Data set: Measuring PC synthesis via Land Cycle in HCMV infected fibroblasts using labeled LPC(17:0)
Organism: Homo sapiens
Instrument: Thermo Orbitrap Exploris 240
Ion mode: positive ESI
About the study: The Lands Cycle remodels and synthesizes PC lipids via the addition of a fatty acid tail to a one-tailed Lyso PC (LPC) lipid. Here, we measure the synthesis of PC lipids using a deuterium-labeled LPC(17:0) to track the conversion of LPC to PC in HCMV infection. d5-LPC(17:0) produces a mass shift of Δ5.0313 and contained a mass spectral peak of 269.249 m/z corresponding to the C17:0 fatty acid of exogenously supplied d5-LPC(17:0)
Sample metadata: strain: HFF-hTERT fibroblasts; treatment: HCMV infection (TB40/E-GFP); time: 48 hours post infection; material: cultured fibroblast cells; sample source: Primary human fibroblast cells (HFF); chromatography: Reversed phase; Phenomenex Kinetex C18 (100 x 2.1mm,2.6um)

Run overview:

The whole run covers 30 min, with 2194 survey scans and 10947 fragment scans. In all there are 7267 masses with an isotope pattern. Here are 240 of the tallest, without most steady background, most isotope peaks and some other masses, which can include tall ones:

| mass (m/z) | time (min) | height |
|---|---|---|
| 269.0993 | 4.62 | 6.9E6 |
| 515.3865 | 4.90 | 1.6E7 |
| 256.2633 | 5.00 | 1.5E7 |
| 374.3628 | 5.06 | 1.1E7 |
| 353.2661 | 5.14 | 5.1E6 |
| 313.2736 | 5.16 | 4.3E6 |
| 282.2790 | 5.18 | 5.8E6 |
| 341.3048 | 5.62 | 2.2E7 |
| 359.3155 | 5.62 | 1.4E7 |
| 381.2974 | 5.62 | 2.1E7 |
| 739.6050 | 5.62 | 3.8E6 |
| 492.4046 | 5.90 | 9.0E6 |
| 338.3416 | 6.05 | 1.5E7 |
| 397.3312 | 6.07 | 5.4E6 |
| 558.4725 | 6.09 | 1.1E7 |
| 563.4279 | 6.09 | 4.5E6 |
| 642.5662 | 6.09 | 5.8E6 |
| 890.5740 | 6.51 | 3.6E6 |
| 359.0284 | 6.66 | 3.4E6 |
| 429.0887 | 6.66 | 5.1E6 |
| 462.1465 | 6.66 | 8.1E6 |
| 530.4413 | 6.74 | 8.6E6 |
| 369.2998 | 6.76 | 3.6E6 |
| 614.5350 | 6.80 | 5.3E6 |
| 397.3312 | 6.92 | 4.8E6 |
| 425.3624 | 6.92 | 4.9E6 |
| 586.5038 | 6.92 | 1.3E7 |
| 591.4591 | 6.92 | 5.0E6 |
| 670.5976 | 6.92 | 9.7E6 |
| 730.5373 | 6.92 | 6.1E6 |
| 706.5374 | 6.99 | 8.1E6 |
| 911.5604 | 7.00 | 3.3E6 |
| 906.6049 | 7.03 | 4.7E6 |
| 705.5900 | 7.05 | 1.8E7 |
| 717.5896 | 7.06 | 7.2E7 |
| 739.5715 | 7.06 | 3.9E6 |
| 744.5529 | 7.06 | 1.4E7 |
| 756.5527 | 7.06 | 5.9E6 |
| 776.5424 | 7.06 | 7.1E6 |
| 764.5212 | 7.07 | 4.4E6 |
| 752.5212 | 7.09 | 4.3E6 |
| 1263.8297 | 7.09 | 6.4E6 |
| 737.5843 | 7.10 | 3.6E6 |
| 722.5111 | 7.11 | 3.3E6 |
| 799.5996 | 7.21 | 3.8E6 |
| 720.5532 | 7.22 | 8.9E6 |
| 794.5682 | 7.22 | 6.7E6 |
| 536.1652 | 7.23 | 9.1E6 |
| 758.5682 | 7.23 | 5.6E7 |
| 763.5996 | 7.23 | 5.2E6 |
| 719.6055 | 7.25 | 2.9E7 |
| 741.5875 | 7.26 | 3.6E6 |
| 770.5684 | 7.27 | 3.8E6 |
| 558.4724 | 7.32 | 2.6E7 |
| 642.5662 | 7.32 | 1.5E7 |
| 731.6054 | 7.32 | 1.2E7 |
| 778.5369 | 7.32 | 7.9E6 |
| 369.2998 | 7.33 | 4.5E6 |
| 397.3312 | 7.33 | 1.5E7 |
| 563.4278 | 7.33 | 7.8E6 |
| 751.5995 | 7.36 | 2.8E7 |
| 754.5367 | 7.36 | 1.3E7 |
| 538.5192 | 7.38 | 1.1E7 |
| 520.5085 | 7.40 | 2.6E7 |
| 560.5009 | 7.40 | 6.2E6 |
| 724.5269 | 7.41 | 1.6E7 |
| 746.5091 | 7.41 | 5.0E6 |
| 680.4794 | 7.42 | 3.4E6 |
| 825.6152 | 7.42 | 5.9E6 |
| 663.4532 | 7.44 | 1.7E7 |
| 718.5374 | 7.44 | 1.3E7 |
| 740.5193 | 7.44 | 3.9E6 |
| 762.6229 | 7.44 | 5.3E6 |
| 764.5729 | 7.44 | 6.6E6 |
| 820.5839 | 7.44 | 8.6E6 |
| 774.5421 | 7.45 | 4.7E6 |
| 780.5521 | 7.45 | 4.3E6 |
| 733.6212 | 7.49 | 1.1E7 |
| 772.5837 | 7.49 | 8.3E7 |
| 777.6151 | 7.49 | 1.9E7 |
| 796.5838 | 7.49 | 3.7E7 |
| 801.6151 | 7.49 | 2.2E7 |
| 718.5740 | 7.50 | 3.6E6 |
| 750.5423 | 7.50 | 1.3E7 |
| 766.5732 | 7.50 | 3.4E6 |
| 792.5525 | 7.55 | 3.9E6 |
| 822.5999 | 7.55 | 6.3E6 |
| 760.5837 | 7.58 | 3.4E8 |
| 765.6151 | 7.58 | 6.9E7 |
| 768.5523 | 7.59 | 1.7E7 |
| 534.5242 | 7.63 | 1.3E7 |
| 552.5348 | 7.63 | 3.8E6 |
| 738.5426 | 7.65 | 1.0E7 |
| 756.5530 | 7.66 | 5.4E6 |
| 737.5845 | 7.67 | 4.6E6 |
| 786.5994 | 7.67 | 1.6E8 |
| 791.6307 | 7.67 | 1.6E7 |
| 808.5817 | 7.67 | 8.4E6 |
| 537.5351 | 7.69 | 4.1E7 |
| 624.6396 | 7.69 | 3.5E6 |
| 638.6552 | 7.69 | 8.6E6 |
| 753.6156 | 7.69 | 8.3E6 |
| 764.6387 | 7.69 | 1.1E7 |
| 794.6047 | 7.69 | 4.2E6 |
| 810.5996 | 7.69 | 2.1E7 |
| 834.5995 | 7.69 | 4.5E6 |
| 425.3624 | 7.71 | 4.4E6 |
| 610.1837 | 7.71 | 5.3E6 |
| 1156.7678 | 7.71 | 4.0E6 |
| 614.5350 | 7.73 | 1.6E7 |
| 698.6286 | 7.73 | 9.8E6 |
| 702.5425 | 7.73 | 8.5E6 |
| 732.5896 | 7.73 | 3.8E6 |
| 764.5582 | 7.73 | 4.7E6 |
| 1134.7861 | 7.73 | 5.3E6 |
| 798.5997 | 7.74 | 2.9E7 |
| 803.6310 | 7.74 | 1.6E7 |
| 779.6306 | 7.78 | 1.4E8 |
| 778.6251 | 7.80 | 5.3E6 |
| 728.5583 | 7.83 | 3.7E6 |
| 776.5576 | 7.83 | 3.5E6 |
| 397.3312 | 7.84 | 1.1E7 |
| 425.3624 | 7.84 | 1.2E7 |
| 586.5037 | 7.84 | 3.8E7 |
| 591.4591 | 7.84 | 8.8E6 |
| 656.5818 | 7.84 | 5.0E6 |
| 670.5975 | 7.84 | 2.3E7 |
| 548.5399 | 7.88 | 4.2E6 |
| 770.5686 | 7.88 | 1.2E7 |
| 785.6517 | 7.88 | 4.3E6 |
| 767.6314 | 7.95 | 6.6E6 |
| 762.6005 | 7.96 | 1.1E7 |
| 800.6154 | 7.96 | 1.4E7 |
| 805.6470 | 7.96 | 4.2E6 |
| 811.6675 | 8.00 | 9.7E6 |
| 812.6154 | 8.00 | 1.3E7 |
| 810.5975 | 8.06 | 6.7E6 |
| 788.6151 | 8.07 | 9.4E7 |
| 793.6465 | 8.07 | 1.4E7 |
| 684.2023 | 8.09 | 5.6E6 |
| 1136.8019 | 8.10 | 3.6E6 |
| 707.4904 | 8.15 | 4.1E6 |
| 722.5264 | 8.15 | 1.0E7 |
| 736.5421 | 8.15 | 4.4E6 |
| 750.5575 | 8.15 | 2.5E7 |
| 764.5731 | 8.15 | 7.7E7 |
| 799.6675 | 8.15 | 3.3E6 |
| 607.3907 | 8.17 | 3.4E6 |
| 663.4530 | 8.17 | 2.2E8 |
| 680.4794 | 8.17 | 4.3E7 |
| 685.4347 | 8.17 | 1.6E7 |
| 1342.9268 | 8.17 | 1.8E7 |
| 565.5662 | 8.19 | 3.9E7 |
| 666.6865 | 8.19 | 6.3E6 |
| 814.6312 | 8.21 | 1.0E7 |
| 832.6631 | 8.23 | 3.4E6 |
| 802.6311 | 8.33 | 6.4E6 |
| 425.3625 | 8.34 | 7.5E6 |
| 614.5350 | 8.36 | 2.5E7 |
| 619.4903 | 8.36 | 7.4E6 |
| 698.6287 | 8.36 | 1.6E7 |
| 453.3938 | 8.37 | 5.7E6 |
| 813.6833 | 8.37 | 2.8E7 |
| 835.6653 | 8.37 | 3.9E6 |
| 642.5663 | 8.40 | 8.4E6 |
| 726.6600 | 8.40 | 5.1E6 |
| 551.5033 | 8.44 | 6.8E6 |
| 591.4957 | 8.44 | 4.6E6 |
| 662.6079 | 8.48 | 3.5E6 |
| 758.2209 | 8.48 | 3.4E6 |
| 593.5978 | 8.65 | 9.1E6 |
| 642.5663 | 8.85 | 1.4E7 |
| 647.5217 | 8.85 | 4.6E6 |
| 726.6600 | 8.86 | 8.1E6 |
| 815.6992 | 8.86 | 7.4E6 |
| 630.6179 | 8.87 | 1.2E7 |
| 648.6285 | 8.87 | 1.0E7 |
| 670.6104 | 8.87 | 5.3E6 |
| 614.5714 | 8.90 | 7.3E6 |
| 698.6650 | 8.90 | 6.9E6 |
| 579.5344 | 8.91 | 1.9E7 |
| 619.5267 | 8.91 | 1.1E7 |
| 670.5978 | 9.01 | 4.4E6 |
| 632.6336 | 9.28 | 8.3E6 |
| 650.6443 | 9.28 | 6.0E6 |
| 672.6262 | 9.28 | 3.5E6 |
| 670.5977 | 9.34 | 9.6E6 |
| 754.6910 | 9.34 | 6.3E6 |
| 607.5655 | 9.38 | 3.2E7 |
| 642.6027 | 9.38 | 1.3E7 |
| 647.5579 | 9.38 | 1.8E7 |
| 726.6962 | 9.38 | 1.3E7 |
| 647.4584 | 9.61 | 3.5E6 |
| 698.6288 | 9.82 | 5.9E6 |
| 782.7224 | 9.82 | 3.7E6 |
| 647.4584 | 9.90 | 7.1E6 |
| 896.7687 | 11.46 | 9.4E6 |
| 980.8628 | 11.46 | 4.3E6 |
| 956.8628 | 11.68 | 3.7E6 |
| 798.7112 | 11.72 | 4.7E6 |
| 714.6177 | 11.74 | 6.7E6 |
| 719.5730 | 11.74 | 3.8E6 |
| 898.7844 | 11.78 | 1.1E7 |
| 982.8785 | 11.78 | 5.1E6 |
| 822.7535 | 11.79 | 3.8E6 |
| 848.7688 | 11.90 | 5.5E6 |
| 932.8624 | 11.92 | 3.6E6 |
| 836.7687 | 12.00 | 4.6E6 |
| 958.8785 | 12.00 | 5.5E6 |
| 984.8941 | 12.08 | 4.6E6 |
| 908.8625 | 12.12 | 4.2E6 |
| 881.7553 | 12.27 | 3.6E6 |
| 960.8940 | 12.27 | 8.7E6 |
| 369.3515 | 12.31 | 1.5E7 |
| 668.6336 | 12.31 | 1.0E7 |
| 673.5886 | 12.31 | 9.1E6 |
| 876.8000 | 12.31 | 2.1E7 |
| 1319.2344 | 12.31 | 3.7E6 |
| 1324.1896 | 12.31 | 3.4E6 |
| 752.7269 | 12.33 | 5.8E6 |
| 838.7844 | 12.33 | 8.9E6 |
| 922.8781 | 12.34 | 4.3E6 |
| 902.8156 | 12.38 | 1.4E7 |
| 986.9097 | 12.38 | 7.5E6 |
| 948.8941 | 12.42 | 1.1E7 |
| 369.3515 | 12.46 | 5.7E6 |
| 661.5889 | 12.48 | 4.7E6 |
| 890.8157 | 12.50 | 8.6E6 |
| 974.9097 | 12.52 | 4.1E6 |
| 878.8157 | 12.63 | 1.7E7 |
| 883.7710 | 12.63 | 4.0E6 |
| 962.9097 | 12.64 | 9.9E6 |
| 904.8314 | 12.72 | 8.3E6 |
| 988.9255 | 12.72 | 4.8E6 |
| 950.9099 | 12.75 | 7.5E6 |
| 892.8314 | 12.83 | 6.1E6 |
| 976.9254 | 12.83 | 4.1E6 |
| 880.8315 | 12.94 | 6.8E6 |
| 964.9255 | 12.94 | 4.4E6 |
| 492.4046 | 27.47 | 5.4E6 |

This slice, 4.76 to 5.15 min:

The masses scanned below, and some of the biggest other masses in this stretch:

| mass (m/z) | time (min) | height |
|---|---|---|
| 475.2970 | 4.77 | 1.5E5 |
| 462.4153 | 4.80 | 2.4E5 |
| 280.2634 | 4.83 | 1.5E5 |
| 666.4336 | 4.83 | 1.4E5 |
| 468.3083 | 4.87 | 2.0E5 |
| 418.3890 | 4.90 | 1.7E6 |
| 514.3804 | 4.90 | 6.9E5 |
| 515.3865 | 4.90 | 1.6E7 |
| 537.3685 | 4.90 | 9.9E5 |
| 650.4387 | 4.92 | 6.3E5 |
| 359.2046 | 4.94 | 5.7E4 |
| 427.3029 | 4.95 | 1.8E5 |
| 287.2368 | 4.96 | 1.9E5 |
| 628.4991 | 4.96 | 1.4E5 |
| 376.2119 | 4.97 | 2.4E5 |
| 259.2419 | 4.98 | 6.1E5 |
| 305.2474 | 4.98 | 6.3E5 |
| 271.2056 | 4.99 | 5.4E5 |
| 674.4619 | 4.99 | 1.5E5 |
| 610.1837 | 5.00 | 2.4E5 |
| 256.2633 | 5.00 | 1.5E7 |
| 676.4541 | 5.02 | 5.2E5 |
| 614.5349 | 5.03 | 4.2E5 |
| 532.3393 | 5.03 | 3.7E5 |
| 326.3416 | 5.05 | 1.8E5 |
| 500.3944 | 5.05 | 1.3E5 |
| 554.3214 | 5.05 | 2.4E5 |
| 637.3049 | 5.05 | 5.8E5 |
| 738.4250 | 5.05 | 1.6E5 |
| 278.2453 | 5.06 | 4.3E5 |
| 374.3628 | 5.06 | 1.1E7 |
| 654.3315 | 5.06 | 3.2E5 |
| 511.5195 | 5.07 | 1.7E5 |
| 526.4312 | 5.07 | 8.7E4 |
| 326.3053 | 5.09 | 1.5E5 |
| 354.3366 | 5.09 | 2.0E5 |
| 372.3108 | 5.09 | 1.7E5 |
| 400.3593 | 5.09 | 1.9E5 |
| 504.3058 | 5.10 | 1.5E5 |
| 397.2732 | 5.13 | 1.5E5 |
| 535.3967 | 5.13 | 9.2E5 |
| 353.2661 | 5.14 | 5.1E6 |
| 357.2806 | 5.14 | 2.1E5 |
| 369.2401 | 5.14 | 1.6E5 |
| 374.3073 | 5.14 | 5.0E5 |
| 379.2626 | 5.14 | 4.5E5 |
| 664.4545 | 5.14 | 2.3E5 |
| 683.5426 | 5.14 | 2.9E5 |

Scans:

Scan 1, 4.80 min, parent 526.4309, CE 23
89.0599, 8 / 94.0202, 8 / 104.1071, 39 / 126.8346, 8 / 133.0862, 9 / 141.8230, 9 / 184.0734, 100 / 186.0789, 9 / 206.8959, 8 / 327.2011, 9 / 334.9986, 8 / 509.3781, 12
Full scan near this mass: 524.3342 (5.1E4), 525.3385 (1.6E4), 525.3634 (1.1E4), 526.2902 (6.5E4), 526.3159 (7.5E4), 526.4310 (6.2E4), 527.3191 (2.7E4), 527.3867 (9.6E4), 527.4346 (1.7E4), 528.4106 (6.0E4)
No formula scored well. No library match. The spectrum may be mixed.

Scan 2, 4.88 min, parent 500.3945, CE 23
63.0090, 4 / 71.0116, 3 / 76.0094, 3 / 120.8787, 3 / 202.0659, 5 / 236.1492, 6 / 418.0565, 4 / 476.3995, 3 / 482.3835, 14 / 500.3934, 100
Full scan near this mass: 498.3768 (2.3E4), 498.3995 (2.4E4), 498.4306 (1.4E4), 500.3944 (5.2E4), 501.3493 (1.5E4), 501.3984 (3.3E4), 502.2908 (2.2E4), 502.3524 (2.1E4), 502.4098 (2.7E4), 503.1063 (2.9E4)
Mass differences fit H2O to 482.3835. Fragments: 482.3835 C28H52NO5+, 236.1492 C10H22NO5+. Best ion formula, uncertain: C28H54NO6+.

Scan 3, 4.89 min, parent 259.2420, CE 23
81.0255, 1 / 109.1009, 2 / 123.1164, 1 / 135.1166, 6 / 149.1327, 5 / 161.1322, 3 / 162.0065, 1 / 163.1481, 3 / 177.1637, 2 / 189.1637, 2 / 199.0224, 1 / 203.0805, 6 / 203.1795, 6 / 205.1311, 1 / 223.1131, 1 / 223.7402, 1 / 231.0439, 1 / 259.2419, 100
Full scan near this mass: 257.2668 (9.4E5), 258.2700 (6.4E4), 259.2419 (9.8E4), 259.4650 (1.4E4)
Mass differences fit C4H8 to 203.1795. Assigned ions: 203.1795 C15H23+, 135.1166 C10H15+. The ion is C19H31+. (p = 1.00)

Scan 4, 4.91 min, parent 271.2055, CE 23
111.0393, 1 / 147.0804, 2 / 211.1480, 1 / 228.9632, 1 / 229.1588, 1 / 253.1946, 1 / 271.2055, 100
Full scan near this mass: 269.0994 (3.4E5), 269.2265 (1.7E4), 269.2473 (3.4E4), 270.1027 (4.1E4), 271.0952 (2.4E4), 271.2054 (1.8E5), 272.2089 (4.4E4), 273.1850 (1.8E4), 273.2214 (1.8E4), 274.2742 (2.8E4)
Peaks explained: 253.1946 C19H25+, 229.1588 C16H21O+, 211.1480 C16H19+, 147.0804 C10H11O+. The ion is C19H27O+. (p = 1.00) Class: Prenol lipids.

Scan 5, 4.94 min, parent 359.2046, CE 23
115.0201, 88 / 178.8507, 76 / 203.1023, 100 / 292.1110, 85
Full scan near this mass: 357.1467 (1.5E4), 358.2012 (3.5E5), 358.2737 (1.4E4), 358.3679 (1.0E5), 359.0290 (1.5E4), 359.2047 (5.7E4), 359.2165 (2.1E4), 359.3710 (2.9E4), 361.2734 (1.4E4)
Best ion formula, uncertain: C21H28NO4+. The selected precursor is its M+1 isotope peak. The spectrum may be mixed.

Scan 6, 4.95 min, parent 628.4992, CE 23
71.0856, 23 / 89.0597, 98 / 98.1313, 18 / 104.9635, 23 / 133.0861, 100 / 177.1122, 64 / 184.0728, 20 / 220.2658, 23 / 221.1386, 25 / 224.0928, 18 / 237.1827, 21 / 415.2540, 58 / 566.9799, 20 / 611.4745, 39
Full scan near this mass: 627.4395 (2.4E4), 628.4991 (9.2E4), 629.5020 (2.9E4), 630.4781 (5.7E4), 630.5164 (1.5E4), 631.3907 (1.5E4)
Mass differences fit NH3 to 611.4745. Tentatively CCCCCCCCCCCCCCOCCOCCOCCOCCOCCOCCOCCOCCOCCO or a related isomer (C32H66O10, [M+NH4]+). (p = 0.51).
Structure candidates for C32H66O10 [M+NH4]+, most likely first: CCCCCCCCCCCCCCOCCOCCOCCOCCOCCOCCOCCOCCOCCO 0.35 | something else 0.65

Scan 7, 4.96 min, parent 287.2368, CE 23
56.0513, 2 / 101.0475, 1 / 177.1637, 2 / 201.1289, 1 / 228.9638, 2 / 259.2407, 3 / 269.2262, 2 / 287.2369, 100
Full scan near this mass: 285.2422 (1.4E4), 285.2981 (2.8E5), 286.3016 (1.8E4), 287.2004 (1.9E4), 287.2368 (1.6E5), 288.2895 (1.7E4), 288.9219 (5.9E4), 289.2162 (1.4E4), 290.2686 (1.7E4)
Mass differences fit H2O to 269.2262. Assigned ions: 269.2262 C20H29+, 177.1637 C13H21+. The ion is C20H31O+.

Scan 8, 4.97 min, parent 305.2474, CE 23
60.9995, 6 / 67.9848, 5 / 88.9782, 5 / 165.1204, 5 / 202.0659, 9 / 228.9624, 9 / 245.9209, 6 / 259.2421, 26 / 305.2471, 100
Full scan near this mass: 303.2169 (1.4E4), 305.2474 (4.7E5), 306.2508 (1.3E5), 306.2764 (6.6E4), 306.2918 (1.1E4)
Mass differences fit CH2O2 to 259.2421. Best ion formula, uncertain: C20H33O2+.

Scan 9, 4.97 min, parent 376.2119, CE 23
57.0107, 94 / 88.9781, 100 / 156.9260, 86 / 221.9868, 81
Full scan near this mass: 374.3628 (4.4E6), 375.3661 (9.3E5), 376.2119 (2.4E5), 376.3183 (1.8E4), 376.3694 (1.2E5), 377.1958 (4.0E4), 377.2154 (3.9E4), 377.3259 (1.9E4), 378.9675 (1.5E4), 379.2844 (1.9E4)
Best ion formula, uncertain: C21H30NO5+. A better scan would help confirm this.

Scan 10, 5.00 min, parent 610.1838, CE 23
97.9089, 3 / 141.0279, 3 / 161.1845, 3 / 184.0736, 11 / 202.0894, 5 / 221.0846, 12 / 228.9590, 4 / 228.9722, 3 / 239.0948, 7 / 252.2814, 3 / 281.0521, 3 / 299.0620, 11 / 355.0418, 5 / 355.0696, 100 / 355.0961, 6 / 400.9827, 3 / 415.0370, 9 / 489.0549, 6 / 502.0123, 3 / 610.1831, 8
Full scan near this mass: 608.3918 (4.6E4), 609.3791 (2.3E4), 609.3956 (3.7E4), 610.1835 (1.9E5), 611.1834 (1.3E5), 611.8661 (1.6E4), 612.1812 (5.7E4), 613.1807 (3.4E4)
Likely siloxane background ion. (p = 0.95)

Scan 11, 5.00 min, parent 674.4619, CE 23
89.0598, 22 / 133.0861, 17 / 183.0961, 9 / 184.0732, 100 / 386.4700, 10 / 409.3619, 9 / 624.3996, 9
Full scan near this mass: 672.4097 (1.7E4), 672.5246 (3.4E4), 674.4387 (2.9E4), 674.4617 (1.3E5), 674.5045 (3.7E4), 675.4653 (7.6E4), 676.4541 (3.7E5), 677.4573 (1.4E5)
No formula scored well. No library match.

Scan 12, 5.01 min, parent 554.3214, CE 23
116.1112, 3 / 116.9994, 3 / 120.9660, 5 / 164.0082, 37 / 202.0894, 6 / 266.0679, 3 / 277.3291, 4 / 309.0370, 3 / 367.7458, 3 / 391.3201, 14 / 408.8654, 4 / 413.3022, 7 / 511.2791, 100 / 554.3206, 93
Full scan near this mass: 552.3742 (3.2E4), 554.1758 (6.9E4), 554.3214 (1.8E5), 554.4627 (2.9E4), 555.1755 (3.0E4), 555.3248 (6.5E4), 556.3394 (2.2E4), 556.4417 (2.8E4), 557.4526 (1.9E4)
Likely the lipid PE O-22:3 (C27H50NO7P, [M+Na]+). (p = 0.87)

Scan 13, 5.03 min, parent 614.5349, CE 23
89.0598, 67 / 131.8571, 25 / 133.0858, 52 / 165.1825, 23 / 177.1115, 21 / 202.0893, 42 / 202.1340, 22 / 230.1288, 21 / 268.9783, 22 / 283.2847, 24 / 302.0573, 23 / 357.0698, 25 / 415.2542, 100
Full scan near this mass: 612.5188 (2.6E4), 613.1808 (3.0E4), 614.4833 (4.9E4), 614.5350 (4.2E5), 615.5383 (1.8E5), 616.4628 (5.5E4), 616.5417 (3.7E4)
The ion is C36H72NO6+. A better scan would help confirm this. Much of the strong signal is not assigned to this ion.

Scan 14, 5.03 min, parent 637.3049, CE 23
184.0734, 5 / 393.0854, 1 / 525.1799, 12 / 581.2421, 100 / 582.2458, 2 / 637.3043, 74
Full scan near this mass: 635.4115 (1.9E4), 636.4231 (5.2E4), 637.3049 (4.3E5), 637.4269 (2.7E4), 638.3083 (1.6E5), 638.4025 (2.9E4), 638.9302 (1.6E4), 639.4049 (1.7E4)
Mass differences fit C4H8 to 581.2421. Ranked ion formulas (unconfirmed): C28H46N4NaO11+, score 0.40; C29H49O15+, score 0.32. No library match.

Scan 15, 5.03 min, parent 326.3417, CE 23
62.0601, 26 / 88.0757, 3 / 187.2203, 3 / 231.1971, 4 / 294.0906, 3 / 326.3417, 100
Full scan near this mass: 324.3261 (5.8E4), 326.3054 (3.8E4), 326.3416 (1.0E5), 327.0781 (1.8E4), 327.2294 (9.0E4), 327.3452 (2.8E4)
Ranked ion formulas (unconfirmed): C21H44NO+, score 0.61. The first would be C21H43NO as [M+H]+. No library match.

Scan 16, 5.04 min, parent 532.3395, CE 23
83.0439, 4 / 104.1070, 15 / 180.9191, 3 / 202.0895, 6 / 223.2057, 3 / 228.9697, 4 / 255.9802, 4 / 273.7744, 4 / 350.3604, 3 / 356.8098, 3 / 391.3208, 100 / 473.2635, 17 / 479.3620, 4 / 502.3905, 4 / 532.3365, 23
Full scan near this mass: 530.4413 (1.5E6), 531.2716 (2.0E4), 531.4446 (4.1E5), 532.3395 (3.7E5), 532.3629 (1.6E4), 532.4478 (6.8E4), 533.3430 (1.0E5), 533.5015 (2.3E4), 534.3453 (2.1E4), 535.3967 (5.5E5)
Comes out with scan 12, and together they fit one molecule, C27H50NO7P, as [M+Na]+ there and [M+H]+ here. Fragments are those of a lysophosphatidylethanolamine. Mass fits LPE 22:3, C27H50NO7P, as [M+H]+.

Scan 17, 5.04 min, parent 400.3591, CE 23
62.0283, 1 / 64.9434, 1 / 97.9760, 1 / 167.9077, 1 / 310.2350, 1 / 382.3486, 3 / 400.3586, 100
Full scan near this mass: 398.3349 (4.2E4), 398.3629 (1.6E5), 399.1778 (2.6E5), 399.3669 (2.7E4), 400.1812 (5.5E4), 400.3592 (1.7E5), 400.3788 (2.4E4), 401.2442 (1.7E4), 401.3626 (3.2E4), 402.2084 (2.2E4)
Mass differences fit H2O to 382.3486. Best ion formula, uncertain: C24H48NO3+. The selected precursor is its M+2 isotope peak.

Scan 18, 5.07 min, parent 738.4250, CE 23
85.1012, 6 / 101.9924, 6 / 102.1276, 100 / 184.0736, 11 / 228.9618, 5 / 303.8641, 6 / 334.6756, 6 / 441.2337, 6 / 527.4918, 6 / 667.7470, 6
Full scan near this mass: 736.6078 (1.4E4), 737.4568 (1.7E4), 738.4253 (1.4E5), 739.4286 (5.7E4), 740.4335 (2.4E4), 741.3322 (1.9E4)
No formula scored well. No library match.

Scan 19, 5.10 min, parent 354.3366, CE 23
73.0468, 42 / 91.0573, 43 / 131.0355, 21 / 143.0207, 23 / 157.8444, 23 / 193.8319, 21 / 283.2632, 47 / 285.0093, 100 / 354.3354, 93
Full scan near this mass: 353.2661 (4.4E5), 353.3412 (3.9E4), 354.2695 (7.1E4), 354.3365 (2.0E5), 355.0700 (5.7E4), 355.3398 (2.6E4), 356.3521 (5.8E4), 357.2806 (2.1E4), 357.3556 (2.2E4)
Likely siloxane background ion. (p = 0.95)

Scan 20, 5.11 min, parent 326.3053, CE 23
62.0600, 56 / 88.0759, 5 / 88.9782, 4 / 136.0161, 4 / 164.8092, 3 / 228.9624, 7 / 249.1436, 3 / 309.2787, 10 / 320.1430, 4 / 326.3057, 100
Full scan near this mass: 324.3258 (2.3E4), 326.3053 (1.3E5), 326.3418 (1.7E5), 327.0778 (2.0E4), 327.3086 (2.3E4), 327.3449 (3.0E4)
Peaks explained: 309.2787 C20H37O2+, 88.0759 C4H10NO+, 62.0600 C2H8NO+. Tentatively the lipid NAE 18:1 (C20H39NO2, [M+H]+). (p = 0.57) The spectrum may be mixed.

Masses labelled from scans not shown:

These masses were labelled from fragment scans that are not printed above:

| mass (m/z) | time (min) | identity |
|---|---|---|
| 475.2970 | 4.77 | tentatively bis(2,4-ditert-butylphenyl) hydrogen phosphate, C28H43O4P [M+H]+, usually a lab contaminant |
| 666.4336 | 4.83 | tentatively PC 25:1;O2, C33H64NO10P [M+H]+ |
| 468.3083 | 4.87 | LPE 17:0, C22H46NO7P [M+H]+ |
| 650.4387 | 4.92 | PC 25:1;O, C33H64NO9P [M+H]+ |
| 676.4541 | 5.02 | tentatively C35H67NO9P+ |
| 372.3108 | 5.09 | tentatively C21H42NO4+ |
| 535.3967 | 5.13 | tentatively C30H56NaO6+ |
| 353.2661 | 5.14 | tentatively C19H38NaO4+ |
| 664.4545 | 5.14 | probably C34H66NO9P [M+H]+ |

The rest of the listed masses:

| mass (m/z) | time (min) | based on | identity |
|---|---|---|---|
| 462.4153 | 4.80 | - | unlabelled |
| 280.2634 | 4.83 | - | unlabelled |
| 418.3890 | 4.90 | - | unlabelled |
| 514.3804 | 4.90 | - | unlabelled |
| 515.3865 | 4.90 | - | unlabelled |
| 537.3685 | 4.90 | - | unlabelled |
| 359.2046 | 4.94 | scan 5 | perhaps an isotope peak of C21H28NO4+ |
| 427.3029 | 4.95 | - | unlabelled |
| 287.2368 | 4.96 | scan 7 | probably C20H31O+ |
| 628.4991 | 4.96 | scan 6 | tentatively CCCCCCCCCCCCCCOCCOCCOCCOCCOCCOCCOCCOCCOCCO or an isomer, C32H66O10 [M+NH4]+, usually a lab contaminant |
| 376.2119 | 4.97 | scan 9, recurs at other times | tentatively C21H30NO5+ (perhaps background, or a peak's tail) |
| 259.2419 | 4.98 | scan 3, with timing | C19H31+, probably an in-source fragment of the molecule that gives 305.2474 (tentatively C20H33O2+) |
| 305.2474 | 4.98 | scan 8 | tentatively C20H33O2+ |
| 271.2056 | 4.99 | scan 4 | C19H27O+ |
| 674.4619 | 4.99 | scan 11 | unlabelled |
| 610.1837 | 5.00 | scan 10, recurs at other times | probably a siloxane background ion (perhaps background, or a peak's tail) |
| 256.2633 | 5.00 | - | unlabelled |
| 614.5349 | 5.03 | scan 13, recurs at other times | probably C36H72NO6+ (the spectrum may be mixed) (perhaps background, or a peak's tail) |
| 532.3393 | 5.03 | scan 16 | LPE 22:3, C27H50NO7P [M+H]+ |
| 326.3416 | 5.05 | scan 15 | unlabelled |
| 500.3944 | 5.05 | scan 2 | tentatively C28H54NO6+ |
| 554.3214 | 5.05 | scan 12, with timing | probably [M+Na]+ of the molecule that gives 532.3393 (LPE 22:3) |
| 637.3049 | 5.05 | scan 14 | unlabelled |
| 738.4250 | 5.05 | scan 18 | unlabelled |
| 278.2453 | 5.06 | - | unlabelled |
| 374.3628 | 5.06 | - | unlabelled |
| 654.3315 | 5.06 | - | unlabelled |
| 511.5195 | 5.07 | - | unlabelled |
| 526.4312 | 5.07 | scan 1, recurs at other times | unlabelled (perhaps background, or a peak's tail) |
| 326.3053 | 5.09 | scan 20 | tentatively NAE 18:1, C20H39NO2 [M+H]+ (the spectrum may be mixed) |
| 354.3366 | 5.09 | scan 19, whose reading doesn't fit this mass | unlabelled |
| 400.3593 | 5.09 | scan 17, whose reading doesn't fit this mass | unlabelled |
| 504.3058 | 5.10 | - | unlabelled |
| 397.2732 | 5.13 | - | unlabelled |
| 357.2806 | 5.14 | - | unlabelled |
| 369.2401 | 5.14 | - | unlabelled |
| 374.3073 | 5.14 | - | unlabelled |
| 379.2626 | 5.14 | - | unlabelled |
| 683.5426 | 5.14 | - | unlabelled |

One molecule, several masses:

- At 5.03 min, 2 masses probably come from one molecule, LPE 22:3 (C27H50NO7P): 532.3393 [M+H]+ and 554.3214 [M+Na]+.